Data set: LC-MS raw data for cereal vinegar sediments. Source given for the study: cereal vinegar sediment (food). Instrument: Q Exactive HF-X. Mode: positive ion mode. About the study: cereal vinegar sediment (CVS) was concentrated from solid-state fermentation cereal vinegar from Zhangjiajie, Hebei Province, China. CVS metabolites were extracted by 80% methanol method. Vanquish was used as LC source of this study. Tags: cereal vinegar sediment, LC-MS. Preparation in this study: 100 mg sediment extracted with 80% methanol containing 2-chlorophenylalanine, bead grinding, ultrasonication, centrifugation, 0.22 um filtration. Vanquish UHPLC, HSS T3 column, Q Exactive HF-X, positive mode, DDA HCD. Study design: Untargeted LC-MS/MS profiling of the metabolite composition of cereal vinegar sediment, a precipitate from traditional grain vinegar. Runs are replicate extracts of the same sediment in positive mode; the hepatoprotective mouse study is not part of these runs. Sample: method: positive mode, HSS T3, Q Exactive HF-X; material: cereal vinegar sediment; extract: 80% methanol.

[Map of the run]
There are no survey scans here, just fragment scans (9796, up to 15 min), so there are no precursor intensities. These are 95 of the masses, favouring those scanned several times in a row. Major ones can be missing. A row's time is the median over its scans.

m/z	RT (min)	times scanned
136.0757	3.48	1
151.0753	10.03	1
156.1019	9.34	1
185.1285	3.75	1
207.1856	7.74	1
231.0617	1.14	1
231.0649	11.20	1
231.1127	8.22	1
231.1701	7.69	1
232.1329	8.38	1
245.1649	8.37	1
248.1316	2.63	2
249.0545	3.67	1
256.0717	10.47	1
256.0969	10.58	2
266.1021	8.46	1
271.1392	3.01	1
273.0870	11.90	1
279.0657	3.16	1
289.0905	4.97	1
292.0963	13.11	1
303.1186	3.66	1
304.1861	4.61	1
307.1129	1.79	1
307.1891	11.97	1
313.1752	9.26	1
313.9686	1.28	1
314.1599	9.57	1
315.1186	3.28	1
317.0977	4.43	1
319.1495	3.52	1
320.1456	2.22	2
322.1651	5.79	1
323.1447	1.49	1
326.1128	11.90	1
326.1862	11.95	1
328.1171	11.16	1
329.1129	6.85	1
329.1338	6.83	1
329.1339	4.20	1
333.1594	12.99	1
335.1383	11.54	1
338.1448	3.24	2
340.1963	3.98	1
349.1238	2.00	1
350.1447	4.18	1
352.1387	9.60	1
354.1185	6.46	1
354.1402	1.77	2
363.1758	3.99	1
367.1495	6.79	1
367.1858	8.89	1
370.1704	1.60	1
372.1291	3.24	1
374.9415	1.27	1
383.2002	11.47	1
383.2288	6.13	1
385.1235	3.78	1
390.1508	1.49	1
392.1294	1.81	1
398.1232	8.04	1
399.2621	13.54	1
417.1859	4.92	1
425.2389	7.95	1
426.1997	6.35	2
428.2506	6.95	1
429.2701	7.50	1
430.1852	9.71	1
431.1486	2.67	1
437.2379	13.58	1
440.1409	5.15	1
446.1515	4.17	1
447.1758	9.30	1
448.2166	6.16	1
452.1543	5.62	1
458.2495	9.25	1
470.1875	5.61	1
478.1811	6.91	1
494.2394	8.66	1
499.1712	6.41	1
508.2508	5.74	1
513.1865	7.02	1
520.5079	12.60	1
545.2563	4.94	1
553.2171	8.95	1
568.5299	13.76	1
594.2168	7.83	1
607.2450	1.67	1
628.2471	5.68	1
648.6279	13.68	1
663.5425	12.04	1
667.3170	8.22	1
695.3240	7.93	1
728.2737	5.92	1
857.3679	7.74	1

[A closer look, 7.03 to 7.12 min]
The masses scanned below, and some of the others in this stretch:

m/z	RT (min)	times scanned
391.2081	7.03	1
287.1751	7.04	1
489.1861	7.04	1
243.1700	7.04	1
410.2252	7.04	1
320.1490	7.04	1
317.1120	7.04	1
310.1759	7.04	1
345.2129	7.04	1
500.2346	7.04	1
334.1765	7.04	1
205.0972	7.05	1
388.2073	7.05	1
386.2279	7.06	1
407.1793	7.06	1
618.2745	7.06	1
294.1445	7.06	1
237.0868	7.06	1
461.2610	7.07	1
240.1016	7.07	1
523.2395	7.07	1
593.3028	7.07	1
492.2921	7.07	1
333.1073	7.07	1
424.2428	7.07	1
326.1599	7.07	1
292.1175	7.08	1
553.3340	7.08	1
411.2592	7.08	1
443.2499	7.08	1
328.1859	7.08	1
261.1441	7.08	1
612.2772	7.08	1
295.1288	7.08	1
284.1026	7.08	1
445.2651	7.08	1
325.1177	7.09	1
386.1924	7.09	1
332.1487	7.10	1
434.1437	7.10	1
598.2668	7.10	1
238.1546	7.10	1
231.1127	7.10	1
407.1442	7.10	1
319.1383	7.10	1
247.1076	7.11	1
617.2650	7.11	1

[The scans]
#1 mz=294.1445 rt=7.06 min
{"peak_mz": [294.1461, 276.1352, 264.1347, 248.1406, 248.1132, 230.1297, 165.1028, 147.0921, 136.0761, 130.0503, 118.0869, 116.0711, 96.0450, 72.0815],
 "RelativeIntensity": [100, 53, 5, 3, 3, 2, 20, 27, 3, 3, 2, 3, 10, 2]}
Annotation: Composition C14H20N3O4+; not identified further.
Peak assignments:
72.0815: C4H10N+
96.0450: C5H6NO+
116.0711: C5H10NO2+
130.0503: C5H8NO3+
136.0761: C8H10NO+
147.0921: C9H11N2+
165.1028: C9H13N2O+
248.1406: C13H18N3O2+
264.1347: C13H18N3O3+
276.1352: C14H18N3O3+
294.1461: C14H20N3O4+ (precursor)

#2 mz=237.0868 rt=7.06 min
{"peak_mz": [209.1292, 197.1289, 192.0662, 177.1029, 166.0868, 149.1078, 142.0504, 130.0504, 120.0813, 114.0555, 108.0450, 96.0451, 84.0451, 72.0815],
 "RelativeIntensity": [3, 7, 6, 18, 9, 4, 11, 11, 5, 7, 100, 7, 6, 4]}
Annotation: Composition C11H13N2O4+; not identified further. Class: Carboxylic acids and derivatives.
Peak assignments:
84.0451: C4H6NO+
96.0451: C5H6NO+
108.0450: C6H6NO+
114.0555: C5H8NO2+
120.0813: C8H10N+
130.0504: C5H8NO3+
142.0504: C6H8NO3+
166.0868: C9H12NO2+
192.0662: C10H10NO3+

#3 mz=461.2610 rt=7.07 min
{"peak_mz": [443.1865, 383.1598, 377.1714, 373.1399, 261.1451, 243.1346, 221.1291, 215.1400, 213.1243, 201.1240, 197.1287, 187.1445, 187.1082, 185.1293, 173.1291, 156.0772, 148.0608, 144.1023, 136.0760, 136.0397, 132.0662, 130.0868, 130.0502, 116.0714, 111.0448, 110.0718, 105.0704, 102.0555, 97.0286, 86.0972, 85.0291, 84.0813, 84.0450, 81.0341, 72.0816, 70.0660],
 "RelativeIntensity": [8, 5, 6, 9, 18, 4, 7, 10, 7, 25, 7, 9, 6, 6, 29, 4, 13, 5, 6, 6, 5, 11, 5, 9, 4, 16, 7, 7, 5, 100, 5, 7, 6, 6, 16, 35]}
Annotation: Likely formula C20H36N4O8 ([M+H]+, ion C20H37N4O8+).
Peak assignments:
70.0660: C4H8N+
72.0816: C4H10N+
81.0341: C5H5O+
84.0450: C4H6NO+
84.0813: C5H10N+
85.0291: C4H5O2+
86.0972: C5H12N+
97.0286: C5H5O2+
102.0555: C4H8NO2+
105.0704: C8H9+
110.0718: C5H8N3+
111.0448: C6H7O2+
116.0714: C5H10NO2+
130.0502: C5H8NO3+
130.0868: C6H12NO2+
132.0662: C5H10NO3+
136.0397: C7H6NO2+
136.0760: C8H10NO+
144.1023: C7H14NO2+
148.0608: C5H10NO4+
156.0772: C6H10N3O2+
173.1291: C8H17N2O2+
185.1293: C9H17N2O2+
187.1082: C8H15N2O3+
187.1445: C9H19N2O2+
197.1287: C10H17N2O2+
201.1240: C9H17N2O3+
213.1243: C10H17N2O3+
215.1400: C10H19N2O3+
221.1291: C12H17N2O2+
261.1451: C11H21N2O5+

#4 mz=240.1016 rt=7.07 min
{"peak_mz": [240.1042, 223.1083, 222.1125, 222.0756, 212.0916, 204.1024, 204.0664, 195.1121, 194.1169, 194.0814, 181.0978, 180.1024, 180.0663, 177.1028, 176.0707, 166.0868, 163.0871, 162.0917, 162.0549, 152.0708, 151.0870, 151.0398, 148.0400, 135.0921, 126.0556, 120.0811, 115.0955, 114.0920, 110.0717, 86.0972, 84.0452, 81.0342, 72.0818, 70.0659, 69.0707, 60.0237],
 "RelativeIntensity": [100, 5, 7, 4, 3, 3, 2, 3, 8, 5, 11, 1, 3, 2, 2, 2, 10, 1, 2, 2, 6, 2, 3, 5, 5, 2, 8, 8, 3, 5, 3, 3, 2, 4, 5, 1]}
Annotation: Tentative composition C15H14NO2+. Another ion of the same compound would help confirm this.

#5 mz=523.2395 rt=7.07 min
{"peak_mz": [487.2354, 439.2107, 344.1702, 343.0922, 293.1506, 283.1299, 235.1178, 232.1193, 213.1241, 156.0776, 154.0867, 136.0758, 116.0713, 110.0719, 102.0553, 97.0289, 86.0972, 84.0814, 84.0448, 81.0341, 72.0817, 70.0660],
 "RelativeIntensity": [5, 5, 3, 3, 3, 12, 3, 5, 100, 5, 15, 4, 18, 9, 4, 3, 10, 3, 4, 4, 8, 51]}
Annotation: Small ions: 154.0867 C8H12NO2+, 116.0713 C5H10NO2+, 110.0719 C5H8N3+, 86.0972 C5H12N+, 72.0817 C4H10N+, 70.0660 C4H8N+. Commonly read as 70.0660 (proline immonium), though other structures fit. Candidate ion formulas, none certain: C24H35N4O9+, score 0.10.

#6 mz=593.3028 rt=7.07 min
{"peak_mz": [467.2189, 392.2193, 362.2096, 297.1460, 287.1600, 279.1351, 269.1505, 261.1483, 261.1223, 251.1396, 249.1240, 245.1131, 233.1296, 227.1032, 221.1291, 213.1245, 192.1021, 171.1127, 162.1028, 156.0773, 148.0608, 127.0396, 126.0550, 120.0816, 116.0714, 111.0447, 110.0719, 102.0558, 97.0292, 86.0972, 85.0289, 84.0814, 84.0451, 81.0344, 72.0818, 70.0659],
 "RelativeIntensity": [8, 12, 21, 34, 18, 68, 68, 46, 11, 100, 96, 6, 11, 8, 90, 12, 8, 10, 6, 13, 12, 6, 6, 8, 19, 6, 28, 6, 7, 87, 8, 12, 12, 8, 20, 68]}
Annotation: Small ions: 162.1028 C9H12N3+, 156.0773 C6H10N3O2+, 127.0396 C6H7O3+, 120.0816 C8H10N+, 116.0714 C5H10NO2+, 111.0447 C6H7O2+, 110.0719 C5H8N3+, 102.0558 C4H8NO2+, 97.0292 C5H5O2+, 86.0972 C5H12N+, 85.0289 C4H5O2+, 84.0814 C5H10N+, 84.0451 C4H6NO+, 81.0344 C5H5O+, 70.0659 C4H8N+. Commonly read as 110.0719 (histidine immonium), 86.0972 (leucine or isoleucine immonium), 70.0659 (proline immonium), though other structures fit. Candidate ion formulas, none certain: C25H45N4O12+, score 0.10.

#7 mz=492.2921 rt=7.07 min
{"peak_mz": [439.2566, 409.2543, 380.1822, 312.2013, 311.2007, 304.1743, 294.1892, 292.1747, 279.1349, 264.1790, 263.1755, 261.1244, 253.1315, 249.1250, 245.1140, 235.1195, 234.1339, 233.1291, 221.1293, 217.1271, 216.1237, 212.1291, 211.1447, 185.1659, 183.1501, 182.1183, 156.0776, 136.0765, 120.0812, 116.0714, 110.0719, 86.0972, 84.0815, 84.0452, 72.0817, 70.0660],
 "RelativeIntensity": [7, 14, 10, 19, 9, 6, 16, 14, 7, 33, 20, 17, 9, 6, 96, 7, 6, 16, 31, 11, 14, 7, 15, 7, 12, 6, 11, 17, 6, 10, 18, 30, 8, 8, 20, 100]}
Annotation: Tentative composition C22H42N3O9+. This scan alone may not settle the call.
Peak assignments:
70.0660: C4H8N+
72.0817: C4H10N+
84.0452: C4H6NO+
84.0815: C5H10N+
86.0972: C5H12N+
110.0719: C5H8N3+
116.0714: C5H10NO2+
120.0812: C8H10N+
136.0765: C8H10NO+
156.0776: C6H10N3O2+
182.1183: C10H16NO2+
183.1501: C10H19N2O+
185.1659: C10H21N2O+
211.1447: C11H19N2O2+
212.1291: C11H18NO3+
216.1237: C10H18NO4+
221.1293: C12H17N2O2+
233.1291: C13H17N2O2+
235.1195: C10H19O6+
245.1140: C10H17N2O5+
249.1250: C13H17N2O3+
261.1244: C14H17N2O3+
263.1755: C15H23N2O2+

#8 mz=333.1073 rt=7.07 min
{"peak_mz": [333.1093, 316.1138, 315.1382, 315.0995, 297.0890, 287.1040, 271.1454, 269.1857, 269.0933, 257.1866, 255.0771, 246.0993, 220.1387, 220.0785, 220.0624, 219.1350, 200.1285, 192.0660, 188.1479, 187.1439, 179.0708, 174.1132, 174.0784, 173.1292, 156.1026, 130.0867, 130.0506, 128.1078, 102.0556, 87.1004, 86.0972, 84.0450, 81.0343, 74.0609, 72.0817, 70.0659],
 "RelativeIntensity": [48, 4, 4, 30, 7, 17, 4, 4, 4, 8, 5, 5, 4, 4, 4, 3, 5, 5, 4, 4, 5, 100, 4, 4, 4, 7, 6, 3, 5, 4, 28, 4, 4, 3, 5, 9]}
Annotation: Mass differences fit H2O to 315.0995, CH2O2 to 287.1040. Candidate ion formulas, none certain: C16H17N2O6+, score 0.85. Top candidate: [M+H]+ of C16H16N2O6. If C16H17N2O6+: fragments: 315.0995 C16H15N2O5+, 297.0890 C16H13N2O4+, 287.1040 C15H15N2O4+, 269.0933 C15H13N2O3+, 255.0771 C14H11N2O3+, 220.0624 C11H10NO4+, 192.0660 C10H10NO3+, 179.0708 C10H11O3+, 130.0867 C6H12NO2+, 130.0506 C5H8NO3+, 102.0556 C4H8NO2+, 81.0343 C5H5O+, 72.0817 C4H10N+, 70.0659 C4H8N+.

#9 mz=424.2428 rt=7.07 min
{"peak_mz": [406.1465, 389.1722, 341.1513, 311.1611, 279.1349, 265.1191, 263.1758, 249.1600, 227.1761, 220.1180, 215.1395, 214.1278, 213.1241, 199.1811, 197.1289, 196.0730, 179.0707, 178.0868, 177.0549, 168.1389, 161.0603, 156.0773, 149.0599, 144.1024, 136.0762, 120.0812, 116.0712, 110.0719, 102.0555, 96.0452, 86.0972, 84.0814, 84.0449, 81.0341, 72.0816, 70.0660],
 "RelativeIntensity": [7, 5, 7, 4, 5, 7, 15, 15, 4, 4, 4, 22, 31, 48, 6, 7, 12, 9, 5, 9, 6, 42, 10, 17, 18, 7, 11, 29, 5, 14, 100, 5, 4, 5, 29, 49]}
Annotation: Small ions: 168.1389 C10H18NO+, 156.0773 C6H10N3O2+, 144.1024 C7H14NO2+, 136.0762 C8H10NO+, 120.0812 C8H10N+, 116.0712 C5H10NO2+, 110.0719 C5H8N3+, 102.0555 C4H8NO2+, 96.0452 C5H6NO+, 86.0972 C5H12N+, 81.0341 C5H5O+, 72.0816 C4H10N+, 70.0660 C4H8N+. Commonly read as 136.0762 (tyrosine immonium), 110.0719 (histidine immonium), 86.0972 (leucine or isoleucine immonium), though other structures fit.

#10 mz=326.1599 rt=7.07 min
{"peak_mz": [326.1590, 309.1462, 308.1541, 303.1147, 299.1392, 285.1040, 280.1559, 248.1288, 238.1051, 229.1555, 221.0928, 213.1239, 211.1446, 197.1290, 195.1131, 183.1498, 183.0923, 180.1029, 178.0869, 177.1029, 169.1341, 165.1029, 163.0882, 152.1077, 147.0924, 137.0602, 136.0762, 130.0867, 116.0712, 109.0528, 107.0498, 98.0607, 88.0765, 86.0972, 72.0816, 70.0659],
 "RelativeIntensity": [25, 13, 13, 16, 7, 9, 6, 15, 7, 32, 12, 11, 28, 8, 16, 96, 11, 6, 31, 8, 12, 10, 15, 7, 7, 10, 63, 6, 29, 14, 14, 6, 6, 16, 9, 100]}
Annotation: Tentative composition C16H24NO6+.
Peak assignments:
70.0659: C4H8N+
72.0816: C4H10N+
86.0972: C5H12N+
88.0765: C4H10NO+
98.0607: C5H8NO+
107.0498: C7H7O+
109.0528: C6H7NO+•
116.0712: C5H10NO2+
130.0867: C6H12NO2+
136.0762: C8H10NO+
137.0602: C8H9O2+
152.1077: C9H14NO+
178.0869: C10H12NO2+
180.1029: C10H14NO2+
248.1288: C14H18NO3+
280.1559: C15H22NO4+
326.1590: C16H24NO6+ (precursor)

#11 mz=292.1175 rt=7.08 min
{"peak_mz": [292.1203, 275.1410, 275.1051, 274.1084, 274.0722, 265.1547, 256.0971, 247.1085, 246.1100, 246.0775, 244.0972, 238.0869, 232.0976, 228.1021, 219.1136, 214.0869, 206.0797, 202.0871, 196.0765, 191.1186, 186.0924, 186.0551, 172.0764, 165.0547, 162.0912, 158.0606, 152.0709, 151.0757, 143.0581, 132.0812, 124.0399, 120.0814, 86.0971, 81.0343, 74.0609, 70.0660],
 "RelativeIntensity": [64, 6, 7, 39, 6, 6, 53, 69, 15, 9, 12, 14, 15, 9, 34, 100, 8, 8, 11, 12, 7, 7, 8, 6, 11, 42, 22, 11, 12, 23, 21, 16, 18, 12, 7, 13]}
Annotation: Likely formula C15H17NO5 ([M+H]+, ion C15H18NO5+).
Peak assignments:
70.0660: C4H8N+
74.0609: C3H8NO+
81.0343: C5H5O+
86.0971: C5H12N+
120.0814: C8H10N+
124.0399: C6H6NO2+
132.0812: C9H10N+
151.0757: C9H11O2+
152.0709: C8H10NO2+
158.0606: C10H8NO+
162.0912: C10H12NO+
165.0547: C9H9O3+
172.0764: C11H10NO+
186.0551: C11H8NO2+
186.0924: C12H12NO+
196.0765: C13H10NO+
202.0871: C12H12NO2+
214.0869: C13H12NO2+
228.1021: C14H14NO2+
232.0976: C13H14NO3+
238.0869: C15H12NO2+
244.0972: C14H14NO3+
246.0775: C13H12NO4+
256.0971: C15H14NO3+
274.1084: C15H16NO4+
292.1203: C15H18NO5+ (precursor)

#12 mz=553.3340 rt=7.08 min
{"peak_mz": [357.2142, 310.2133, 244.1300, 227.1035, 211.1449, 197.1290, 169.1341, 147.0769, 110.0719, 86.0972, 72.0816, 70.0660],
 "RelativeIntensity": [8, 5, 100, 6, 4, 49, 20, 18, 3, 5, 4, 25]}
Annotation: [M+H]+ of C26H44N6O7; a weak lead is CC(C)CC(N)C(=O)N1CCCC1C(=O)NC(C(=O)N1CCCC1C(=O)NC(CCC(N)=O)C(=O)O)C(C)C or something close to it.
Peak assignments:
70.0660: C4H8N+
86.0972: C5H12N+
147.0769: C5H11N2O3+
169.1341: C9H17N2O+
197.1290: C10H17N2O2+
227.1035: C10H15N2O4+
244.1300: C10H18N3O4+
310.2133: C16H28N3O3+
357.2142: C16H29N4O5+

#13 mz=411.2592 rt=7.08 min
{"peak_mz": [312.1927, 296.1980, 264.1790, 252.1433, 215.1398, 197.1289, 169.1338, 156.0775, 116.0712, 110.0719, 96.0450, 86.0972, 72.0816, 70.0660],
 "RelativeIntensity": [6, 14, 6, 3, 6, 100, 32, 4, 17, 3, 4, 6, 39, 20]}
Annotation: Likely formula C20H34N4O5 ([M+H]+, ion C20H35N4O5+).
Chance of each structure for C20H34N4O5 [M+H]+:
CC(C)C(N)C(=O)N1CCCC1C(=O)NC(C(=O)N1CCCC1C(=O)O)C(C)C (in silico): 21%
Pro-Val-Val-Pro, CC(C)C(NC(=O)C1CCCN1)C(=O)NC(C(=O)N1CCCC1C(=O)O)C(C)C: 4%
something else: 75%
Peak assignments:
70.0660: C4H8N+
72.0816: C4H10N+
86.0972: C5H12N+
116.0712: C5H10NO2+
169.1338: C9H17N2O+
197.1289: C10H17N2O2+
215.1398: C10H19N2O3+
296.1980: C15H26N3O3+
312.1927: C15H26N3O4+

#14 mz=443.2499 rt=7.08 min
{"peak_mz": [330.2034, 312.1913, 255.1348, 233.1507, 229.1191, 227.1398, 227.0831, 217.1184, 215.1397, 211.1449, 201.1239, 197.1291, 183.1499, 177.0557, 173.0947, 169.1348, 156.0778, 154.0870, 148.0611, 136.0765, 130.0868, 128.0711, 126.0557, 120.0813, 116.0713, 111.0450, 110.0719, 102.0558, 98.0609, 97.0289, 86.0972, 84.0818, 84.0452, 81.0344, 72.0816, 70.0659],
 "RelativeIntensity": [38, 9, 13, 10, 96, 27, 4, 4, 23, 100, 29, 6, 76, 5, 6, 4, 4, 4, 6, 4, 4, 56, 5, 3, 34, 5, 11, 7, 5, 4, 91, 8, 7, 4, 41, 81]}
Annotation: Likely formula C20H34N4O7 ([M+H]+, ion C20H35N4O7+).
Peak assignments:
70.0659: C4H8N+
72.0816: C4H10N+
81.0344: C5H5O+
84.0452: C4H6NO+
84.0818: C5H10N+
86.0972: C5H12N+
97.0289: C5H5O2+
98.0609: C5H8NO+
102.0558: C4H8NO2+
110.0719: C5H8N3+
111.0450: C6H7O2+
116.0713: C5H10NO2+
126.0557: C6H8NO2+
128.0711: C6H10NO2+
130.0868: C6H12NO2+
136.0765: C8H10NO+
148.0611: C5H10NO4+
156.0778: C6H10N3O2+
177.0557: C10H9O3+
183.1499: C10H19N2O+
197.1291: C10H17N2O2+
201.1239: C9H17N2O3+
211.1449: C11H19N2O2+
215.1397: C10H19N2O3+
227.0831: C13H11N2O2+
227.1398: C11H19N2O3+
229.1191: C10H17N2O4+
233.1507: C10H21N2O4+
255.1348: C12H19N2O4+
330.2034: C15H28N3O5+

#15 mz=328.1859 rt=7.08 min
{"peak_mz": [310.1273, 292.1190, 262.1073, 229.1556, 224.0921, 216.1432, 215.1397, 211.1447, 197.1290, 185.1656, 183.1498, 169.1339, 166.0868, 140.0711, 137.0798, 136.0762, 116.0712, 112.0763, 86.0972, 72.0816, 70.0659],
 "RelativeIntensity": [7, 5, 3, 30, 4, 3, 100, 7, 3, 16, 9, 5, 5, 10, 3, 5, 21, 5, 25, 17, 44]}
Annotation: Tentative composition C15H26N3O5+. Another ion of the same compound would help confirm this.
Peak assignments:
70.0659: C4H8N+
72.0816: C4H10N+
86.0972: C5H12N+
112.0763: C6H10NO+
116.0712: C5H10NO2+
136.0762: C8H10NO+
140.0711: C7H10NO2+
166.0868: C9H12NO2+
169.1339: C9H17N2O+
183.1498: C10H19N2O+
185.1656: C10H21N2O+
211.1447: C11H19N2O2+
215.1397: C10H19N2O3+
229.1556: C11H21N2O3+

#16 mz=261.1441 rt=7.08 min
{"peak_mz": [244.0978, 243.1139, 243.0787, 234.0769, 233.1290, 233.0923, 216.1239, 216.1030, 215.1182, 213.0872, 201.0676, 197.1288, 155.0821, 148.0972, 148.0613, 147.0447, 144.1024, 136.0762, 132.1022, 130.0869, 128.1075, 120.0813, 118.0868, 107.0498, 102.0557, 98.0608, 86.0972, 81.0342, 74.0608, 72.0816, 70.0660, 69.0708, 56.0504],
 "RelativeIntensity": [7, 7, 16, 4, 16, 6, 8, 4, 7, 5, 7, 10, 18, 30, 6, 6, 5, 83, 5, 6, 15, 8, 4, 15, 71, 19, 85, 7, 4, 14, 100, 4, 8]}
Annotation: Composition C11H21N2O5+; not identified further. Possibly formed in the source.
Peak assignments:
56.0504: C3H6N+
70.0660: C4H8N+
72.0816: C4H10N+
81.0342: C5H5O+
86.0972: C5H12N+
98.0608: C5H8NO+
102.0557: C4H8NO2+
107.0498: C7H7O+
118.0868: C5H12NO2+
120.0813: C8H10N+
128.1075: C7H14NO+
130.0869: C6H12NO2+
132.1022: C6H14NO2+
136.0762: C8H10NO+
144.1024: C7H14NO2+
147.0447: C9H7O2+
148.0613: C5H10NO4+
148.0972: C6H14NO3+
155.0821: C7H11N2O2+
197.1288: C10H17N2O2+
213.0872: C9H13N2O4+
216.1239: C10H18NO4+

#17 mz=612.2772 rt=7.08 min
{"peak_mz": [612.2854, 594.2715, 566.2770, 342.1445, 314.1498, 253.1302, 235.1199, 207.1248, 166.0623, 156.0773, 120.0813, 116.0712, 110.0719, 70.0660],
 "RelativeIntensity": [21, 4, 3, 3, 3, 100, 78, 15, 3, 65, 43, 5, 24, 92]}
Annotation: Likely formula C29H37N7O8 ([M+H]+, ion C29H38N7O8+).
Peak assignments:
70.0660: C4H8N+
110.0719: C5H8N3+
116.0712: C5H10NO2+
120.0813: C8H10N+
156.0773: C6H10N3O2+
207.1248: C10H15N4O+
235.1199: C11H15N4O2+
612.2854: C29H38N7O8+ (precursor)

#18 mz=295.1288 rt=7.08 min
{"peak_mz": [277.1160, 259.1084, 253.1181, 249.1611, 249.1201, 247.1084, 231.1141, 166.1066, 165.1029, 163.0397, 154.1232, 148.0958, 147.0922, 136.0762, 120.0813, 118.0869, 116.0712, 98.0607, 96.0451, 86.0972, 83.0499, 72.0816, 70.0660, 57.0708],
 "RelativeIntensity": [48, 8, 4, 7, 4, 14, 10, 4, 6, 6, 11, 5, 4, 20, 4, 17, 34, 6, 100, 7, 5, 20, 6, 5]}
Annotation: Composition C14H19N2O5+; not identified further.
Peak assignments:
57.0708: C4H9+
70.0660: C4H8N+
72.0816: C4H10N+
83.0499: C5H7O+
86.0972: C5H12N+
96.0451: C5H6NO+
98.0607: C5H8NO+
116.0712: C5H10NO2+
118.0869: C5H12NO2+
120.0813: C8H10N+
136.0762: C8H10NO+
147.0922: C9H11N2+
154.1232: C9H16NO+
163.0397: C9H7O3+
165.1029: C9H13N2O+
231.1141: C13H15N2O2+
247.1084: C13H15N2O3+
259.1084: C14H15N2O3+

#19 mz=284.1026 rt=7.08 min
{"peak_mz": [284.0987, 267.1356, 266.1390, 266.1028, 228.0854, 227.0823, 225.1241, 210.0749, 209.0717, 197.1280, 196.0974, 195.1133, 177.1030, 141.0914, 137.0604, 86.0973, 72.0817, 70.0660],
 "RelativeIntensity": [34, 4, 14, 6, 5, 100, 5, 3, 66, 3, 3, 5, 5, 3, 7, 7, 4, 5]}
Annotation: Tentative composition C15H14N3O3+.
Peak assignments:
70.0660: C4H8N+
137.0604: C8H9O2+
209.0717: C13H9N2O+
227.0823: C13H11N2O2+

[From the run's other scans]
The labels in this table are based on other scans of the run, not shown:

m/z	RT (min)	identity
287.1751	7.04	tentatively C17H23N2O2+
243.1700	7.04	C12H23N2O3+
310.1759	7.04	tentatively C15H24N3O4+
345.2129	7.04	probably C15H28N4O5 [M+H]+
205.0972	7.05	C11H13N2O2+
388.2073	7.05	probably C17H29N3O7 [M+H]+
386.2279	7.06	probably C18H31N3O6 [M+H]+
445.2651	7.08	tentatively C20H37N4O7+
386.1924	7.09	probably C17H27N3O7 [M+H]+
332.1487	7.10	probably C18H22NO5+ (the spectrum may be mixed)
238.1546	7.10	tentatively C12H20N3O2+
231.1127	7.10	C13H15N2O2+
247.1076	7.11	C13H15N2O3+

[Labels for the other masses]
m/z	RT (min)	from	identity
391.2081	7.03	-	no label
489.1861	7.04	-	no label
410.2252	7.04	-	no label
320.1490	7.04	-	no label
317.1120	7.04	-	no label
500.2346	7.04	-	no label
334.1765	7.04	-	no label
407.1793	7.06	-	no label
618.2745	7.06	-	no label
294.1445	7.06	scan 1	C14H20N3O4+
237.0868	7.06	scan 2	C11H13N2O4+
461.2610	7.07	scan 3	probably C20H36N4O8 [M+H]+
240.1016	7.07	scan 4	tentatively C15H14NO2+
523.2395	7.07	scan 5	no label
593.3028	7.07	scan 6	no label
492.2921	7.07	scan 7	tentatively C22H42N3O9+
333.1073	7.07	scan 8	no label
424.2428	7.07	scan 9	no label
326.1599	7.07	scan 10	tentatively C16H24NO6+
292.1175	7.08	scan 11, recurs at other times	probably C15H17NO5 [M+H]+ (perhaps background, or a peak's tail)
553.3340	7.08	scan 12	tentatively CC(C)CC(N)C(=O)N1CCCC1C(=O)NC(C(=O)N1CCCC1C(=O)NC(CCC(N)=O)C(=O)O)C(C)C or an isomer, C26H44N6O7 [M+H]+
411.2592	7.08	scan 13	probably C20H34N4O5 [M+H]+
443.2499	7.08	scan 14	probably C20H34N4O7 [M+H]+
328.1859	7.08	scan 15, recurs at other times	tentatively C15H26N3O5+ (perhaps background, or a peak's tail)
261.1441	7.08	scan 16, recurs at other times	C11H21N2O5+ (perhaps background, or a peak's tail)
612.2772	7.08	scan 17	probably C29H37N7O8 [M+H]+
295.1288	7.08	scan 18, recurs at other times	C14H19N2O5+ (perhaps background, or a peak's tail)
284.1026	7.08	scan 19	tentatively C15H14N3O3+
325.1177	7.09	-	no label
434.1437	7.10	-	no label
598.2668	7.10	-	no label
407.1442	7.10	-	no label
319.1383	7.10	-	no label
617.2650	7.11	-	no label